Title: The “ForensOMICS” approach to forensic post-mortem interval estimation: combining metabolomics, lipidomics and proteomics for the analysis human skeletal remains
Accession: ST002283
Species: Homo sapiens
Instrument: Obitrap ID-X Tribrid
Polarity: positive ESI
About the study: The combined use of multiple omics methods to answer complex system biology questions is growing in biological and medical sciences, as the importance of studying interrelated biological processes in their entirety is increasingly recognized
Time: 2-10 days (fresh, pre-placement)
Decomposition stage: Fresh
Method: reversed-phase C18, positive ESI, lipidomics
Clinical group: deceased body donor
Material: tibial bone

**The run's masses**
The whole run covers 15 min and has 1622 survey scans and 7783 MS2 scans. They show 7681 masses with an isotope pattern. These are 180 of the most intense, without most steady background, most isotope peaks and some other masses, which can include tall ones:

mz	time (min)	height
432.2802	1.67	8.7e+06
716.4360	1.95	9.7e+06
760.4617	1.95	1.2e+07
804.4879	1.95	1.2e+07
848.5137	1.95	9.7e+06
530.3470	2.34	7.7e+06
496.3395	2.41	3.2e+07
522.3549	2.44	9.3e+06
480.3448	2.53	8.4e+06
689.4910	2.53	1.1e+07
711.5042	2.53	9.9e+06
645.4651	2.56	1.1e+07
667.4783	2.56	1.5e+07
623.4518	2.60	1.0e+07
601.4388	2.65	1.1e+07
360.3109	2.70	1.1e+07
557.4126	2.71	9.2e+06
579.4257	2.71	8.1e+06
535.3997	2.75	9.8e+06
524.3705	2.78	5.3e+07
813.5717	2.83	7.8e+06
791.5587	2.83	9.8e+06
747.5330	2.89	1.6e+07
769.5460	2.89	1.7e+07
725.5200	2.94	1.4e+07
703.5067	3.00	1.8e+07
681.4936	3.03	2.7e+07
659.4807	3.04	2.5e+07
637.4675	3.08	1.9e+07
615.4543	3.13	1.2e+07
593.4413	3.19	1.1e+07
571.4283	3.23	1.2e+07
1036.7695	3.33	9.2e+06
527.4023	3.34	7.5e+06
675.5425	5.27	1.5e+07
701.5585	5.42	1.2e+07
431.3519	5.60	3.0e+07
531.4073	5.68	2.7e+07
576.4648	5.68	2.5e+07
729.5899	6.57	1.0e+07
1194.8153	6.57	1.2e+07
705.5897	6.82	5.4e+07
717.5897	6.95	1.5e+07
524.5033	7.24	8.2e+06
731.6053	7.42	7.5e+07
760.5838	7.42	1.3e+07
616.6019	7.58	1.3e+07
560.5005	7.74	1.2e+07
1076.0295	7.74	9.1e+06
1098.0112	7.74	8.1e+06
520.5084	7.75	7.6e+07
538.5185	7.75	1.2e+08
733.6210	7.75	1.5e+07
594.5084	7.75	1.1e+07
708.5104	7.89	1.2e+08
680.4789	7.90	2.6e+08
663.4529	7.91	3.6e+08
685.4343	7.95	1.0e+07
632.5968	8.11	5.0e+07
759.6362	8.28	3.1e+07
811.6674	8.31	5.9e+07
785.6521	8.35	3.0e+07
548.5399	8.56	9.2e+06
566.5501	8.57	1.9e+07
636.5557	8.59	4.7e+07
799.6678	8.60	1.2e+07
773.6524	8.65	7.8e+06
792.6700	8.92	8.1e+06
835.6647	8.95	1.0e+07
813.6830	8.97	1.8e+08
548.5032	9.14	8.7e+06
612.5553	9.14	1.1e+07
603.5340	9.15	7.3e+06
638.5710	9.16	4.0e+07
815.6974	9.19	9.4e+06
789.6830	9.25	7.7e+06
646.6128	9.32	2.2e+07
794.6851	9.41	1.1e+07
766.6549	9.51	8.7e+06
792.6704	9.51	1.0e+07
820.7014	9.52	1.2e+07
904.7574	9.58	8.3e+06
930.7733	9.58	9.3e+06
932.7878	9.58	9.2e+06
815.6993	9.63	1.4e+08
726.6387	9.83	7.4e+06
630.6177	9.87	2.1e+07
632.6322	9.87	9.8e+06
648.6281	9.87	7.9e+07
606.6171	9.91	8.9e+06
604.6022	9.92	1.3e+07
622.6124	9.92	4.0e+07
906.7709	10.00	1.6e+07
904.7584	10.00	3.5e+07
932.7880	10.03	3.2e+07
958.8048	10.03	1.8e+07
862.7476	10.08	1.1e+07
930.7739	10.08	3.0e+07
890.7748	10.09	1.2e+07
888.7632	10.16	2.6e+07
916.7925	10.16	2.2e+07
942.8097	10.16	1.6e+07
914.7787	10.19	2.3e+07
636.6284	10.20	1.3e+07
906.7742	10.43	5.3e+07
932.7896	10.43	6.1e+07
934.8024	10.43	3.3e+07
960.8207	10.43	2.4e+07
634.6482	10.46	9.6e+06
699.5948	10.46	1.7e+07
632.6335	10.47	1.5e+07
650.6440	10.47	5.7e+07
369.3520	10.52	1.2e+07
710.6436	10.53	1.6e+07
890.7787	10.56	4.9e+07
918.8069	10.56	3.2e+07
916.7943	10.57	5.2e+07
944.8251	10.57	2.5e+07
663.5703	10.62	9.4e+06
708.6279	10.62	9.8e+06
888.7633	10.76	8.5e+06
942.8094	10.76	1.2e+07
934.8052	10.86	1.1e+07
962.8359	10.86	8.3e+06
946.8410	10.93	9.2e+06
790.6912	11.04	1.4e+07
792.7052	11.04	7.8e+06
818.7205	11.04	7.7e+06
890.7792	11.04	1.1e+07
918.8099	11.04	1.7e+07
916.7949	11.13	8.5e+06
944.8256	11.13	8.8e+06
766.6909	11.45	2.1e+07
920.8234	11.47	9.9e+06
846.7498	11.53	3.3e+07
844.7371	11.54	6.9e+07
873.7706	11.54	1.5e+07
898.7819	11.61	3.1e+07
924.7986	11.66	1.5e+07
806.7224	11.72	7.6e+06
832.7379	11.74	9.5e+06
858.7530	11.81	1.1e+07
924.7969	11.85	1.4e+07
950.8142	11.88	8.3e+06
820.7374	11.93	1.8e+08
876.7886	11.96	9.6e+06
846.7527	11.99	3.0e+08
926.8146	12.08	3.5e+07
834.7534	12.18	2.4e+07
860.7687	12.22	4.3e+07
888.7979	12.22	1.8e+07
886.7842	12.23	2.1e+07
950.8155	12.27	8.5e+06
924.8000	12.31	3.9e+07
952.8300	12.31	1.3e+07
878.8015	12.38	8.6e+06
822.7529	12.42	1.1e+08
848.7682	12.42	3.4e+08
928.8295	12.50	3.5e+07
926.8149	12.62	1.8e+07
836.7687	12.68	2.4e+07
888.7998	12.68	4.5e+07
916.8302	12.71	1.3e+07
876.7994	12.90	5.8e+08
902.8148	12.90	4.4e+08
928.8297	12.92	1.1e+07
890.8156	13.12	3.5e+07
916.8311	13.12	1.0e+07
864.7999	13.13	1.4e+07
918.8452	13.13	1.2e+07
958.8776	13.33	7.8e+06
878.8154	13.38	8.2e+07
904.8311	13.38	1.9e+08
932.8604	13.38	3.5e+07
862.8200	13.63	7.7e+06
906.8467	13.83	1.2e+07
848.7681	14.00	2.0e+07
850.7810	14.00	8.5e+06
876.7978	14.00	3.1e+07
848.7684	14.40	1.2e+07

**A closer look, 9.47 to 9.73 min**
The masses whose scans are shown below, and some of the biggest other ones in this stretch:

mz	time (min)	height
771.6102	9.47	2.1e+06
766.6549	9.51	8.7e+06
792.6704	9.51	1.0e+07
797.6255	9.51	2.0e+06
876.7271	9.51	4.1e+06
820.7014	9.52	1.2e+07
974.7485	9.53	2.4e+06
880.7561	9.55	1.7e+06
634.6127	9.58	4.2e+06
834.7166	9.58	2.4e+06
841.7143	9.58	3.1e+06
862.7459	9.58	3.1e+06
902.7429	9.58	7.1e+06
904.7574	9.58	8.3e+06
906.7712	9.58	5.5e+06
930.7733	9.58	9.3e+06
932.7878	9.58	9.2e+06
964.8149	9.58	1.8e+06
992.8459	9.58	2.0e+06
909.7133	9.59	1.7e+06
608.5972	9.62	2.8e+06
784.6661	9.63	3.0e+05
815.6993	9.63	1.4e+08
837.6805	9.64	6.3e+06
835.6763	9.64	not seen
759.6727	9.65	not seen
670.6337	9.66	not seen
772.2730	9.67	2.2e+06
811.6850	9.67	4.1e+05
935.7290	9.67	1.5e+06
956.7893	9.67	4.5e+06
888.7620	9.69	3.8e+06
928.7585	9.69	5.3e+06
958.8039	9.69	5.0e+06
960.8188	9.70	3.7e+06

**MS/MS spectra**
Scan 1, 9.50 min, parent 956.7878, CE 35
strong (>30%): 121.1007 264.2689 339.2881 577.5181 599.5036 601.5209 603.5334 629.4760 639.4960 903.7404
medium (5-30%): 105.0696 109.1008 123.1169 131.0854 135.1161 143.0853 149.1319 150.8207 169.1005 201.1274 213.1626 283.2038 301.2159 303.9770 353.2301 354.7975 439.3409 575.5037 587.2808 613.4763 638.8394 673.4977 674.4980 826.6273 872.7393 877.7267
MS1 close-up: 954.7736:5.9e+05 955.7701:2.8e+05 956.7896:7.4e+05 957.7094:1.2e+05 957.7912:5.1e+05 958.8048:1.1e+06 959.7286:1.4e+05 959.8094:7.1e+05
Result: Ion formula probably C59H106NO8+. This scan alone may not settle the call.

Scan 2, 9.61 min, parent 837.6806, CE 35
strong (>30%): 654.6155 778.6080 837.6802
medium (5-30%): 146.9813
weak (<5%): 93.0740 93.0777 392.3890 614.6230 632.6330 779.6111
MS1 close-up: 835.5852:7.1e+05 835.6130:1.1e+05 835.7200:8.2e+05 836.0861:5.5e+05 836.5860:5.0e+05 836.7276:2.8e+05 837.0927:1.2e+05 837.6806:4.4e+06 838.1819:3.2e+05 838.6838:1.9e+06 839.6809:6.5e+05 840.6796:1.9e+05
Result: Neutral losses: C3H9N to 778.6080. Likely the lipid SM 42:1;O2 (C47H95N2O6P, [M+Na]+).

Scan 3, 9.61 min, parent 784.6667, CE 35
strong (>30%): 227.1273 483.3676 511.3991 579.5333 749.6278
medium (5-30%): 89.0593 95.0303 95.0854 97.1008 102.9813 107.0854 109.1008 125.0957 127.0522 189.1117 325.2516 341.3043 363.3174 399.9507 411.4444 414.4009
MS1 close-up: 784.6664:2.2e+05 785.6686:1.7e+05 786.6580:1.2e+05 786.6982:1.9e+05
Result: Neutral losses: H2O + NH3 to 749.6278. Ion formula probably C46H90NO8+.

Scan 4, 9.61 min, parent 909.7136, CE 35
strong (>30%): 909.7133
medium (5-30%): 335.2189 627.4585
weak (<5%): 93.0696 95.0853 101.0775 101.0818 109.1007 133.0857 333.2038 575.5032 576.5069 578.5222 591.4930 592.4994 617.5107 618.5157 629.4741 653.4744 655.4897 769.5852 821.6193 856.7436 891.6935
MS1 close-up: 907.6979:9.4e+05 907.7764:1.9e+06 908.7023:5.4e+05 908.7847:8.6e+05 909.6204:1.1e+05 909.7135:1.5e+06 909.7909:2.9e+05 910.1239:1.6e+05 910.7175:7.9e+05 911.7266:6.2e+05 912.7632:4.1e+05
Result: Ion formula probably C55H98NaO8+.

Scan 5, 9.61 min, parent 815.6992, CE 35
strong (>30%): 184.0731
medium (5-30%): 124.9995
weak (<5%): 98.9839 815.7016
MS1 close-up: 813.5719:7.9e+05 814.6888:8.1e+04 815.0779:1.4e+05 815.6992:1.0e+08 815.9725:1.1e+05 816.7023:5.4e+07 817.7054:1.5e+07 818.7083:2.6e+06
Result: Appears at about the same time as scan 2, and together they fit one molecule, C47H95N2O6P, as [M+Na]+ there and [M+H]+ here. [M+H]+ of SM 42:1;O2, C47H95N2O6P.

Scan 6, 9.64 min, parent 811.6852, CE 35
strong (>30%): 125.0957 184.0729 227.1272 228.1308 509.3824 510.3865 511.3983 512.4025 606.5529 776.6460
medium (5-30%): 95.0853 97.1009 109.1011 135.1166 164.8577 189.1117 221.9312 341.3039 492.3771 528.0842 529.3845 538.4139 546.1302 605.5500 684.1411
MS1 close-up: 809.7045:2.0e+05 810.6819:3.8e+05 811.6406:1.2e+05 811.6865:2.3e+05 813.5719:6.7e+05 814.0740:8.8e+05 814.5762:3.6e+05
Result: Neutral losses: H2O + NH3 to 776.6460. Fragments with one fitting formula: 135.1166 C10H15+, 125.0957 C8H13O+, 109.1011 C8H13+, 97.1009 C7H13+, 95.0853 C7H11+.

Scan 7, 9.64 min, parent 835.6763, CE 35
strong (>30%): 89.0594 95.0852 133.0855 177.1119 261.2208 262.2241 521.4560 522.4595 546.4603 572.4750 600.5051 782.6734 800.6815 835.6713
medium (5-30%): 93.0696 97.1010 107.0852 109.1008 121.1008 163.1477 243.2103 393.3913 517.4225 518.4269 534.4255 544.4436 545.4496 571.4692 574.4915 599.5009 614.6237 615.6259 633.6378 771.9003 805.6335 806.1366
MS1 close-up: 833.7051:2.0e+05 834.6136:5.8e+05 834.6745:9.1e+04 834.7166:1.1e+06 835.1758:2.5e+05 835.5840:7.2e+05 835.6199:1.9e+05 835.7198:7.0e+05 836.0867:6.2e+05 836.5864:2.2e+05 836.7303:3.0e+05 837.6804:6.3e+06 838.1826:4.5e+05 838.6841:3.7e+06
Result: Fragments with one fitting formula: 109.1008 C8H13+, 107.0852 C8H11+, 95.0852 C7H11+, 93.0696 C7H9+, 89.0594 C4H9O2+.

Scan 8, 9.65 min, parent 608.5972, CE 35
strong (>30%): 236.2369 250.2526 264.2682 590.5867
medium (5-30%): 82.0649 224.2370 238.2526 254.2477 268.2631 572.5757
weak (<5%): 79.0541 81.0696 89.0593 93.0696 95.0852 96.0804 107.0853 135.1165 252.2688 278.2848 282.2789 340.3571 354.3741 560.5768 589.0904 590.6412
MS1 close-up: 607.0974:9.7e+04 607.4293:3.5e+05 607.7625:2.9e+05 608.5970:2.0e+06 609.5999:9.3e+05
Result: [M+H]+ of Cer 39:1;O2, C39H77NO3 (rule-based lipid annotation). Only the total of carbons and double bonds is known.

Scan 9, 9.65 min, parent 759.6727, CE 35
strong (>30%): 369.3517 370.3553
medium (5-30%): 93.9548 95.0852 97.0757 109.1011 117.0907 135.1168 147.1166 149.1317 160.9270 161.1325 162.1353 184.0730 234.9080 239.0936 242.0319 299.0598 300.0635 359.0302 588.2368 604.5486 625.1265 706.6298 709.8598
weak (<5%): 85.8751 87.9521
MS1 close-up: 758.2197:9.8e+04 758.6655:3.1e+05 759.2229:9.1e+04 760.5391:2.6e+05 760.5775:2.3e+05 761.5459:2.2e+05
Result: Fragments with one fitting formula: 161.1325 C12H17+, 149.1317 C11H17+, 147.1166 C11H15+, 97.0757 C5H9N2+, 95.0852 C7H11+. Ranked ion formulas (unconfirmed): C44H92N2O5P+ 0.12.

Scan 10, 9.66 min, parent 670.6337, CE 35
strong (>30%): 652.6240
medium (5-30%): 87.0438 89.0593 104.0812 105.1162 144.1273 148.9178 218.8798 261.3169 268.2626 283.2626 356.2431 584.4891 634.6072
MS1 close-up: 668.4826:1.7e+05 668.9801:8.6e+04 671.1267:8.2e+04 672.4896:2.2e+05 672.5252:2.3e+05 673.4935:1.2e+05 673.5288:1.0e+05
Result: [M+H]+ of Cer 41:0;O4, C41H83NO5.

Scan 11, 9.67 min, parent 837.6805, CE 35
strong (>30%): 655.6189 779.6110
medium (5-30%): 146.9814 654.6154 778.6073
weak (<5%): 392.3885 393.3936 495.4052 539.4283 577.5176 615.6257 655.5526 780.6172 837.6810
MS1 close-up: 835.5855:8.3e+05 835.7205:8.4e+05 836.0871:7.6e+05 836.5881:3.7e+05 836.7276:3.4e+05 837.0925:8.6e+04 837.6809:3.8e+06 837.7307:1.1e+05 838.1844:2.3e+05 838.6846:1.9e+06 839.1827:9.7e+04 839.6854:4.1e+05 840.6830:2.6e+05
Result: Neutral losses: C3H9N to 778.6073. Ion formula C47H95N2NaO6P+; adduct and structure open.

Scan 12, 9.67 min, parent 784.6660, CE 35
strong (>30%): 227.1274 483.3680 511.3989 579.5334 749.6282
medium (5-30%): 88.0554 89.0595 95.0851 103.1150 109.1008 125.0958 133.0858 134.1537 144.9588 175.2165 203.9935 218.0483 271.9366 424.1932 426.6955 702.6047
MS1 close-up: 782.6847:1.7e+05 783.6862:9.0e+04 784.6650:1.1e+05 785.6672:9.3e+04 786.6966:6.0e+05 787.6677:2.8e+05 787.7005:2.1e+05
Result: Neutral losses: H2O + NH3 to 749.6282. Ion formula probably C46H90NO8+.

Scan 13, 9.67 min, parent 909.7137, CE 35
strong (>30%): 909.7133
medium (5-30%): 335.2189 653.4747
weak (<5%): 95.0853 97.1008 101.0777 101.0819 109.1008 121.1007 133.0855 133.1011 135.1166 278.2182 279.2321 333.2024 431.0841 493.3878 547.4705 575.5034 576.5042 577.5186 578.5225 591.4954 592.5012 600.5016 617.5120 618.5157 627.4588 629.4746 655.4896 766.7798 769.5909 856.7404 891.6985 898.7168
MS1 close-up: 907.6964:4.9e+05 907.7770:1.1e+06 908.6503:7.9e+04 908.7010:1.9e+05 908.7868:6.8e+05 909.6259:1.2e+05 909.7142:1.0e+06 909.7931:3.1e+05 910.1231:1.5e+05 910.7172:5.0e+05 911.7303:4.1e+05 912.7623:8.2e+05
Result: Ion formula probably C55H98NaO8+.

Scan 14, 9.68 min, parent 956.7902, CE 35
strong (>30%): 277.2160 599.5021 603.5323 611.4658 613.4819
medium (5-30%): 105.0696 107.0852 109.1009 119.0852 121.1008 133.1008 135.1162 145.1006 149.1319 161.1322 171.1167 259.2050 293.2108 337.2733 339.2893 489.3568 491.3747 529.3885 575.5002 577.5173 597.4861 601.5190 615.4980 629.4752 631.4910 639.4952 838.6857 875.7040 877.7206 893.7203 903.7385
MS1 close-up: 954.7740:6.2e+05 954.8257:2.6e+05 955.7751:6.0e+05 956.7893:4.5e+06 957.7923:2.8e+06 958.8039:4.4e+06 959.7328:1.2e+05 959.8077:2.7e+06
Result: C59H106NO8+; most likely C59H102O8 as [M+NH4]+. No structure assigned.

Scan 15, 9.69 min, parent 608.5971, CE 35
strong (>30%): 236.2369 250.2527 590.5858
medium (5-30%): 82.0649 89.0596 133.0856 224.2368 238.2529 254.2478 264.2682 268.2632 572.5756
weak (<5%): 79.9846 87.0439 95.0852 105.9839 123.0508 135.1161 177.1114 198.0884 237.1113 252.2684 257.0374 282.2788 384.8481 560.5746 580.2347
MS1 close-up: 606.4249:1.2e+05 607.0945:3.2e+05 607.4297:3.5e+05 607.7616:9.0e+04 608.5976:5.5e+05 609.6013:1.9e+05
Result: Neutral losses: H2O to 590.5858, 2 H2O to 572.5756. C39H78NO3+; most likely C39H77NO3 as [M+H]+. No structure assigned. Likely class: Sphingolipids.

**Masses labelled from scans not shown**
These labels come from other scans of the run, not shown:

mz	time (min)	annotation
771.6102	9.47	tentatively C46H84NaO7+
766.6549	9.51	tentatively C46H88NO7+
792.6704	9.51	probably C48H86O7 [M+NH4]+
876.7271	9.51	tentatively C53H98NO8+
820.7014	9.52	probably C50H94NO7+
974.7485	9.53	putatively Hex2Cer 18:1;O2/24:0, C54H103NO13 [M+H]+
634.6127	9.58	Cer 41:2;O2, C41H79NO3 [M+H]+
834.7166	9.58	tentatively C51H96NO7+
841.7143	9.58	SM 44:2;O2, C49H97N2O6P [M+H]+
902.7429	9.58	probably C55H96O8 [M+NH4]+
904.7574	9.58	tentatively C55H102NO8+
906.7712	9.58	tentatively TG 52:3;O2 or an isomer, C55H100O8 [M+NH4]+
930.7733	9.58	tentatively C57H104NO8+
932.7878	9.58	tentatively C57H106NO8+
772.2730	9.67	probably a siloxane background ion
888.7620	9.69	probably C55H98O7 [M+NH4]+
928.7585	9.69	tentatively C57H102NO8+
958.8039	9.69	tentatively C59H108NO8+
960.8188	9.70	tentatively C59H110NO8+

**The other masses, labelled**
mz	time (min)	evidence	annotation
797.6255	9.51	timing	probably [M+Na]+ of the molecule that gives 792.6704 (C48H86O7)
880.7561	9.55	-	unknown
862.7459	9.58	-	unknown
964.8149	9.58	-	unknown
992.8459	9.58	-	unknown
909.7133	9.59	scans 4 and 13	tentatively C55H98NaO8+
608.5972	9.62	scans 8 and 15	Cer 39:1;O2, C39H77NO3 [M+H]+
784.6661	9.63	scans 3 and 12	tentatively C46H90NO8+
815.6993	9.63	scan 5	SM 42:1;O2, C47H95N2O6P [M+H]+
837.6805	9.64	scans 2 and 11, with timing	probably [M+Na]+ of the molecule that gives 815.6993 (SM 42:1;O2)
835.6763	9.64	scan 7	unknown
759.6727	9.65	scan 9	unknown
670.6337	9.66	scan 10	Cer 41:0;O4, C41H83NO5 [M+H]+ (not in the survey scan, so doubtful)
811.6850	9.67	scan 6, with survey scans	probably an isotope peak of 810.6812
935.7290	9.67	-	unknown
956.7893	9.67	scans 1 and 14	probably C59H102O8 [M+NH4]+

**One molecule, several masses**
- At 9.51 min, 2 masses probably come from one molecule, C48H86O7: 792.6704 [M+NH4]+ and 797.6255 [M+Na]+.
- At 9.63 min, 2 masses probably come from one molecule, SM 42:1;O2 (C47H95N2O6P): 815.6993 [M+H]+ and 837.6805 [M+Na]+.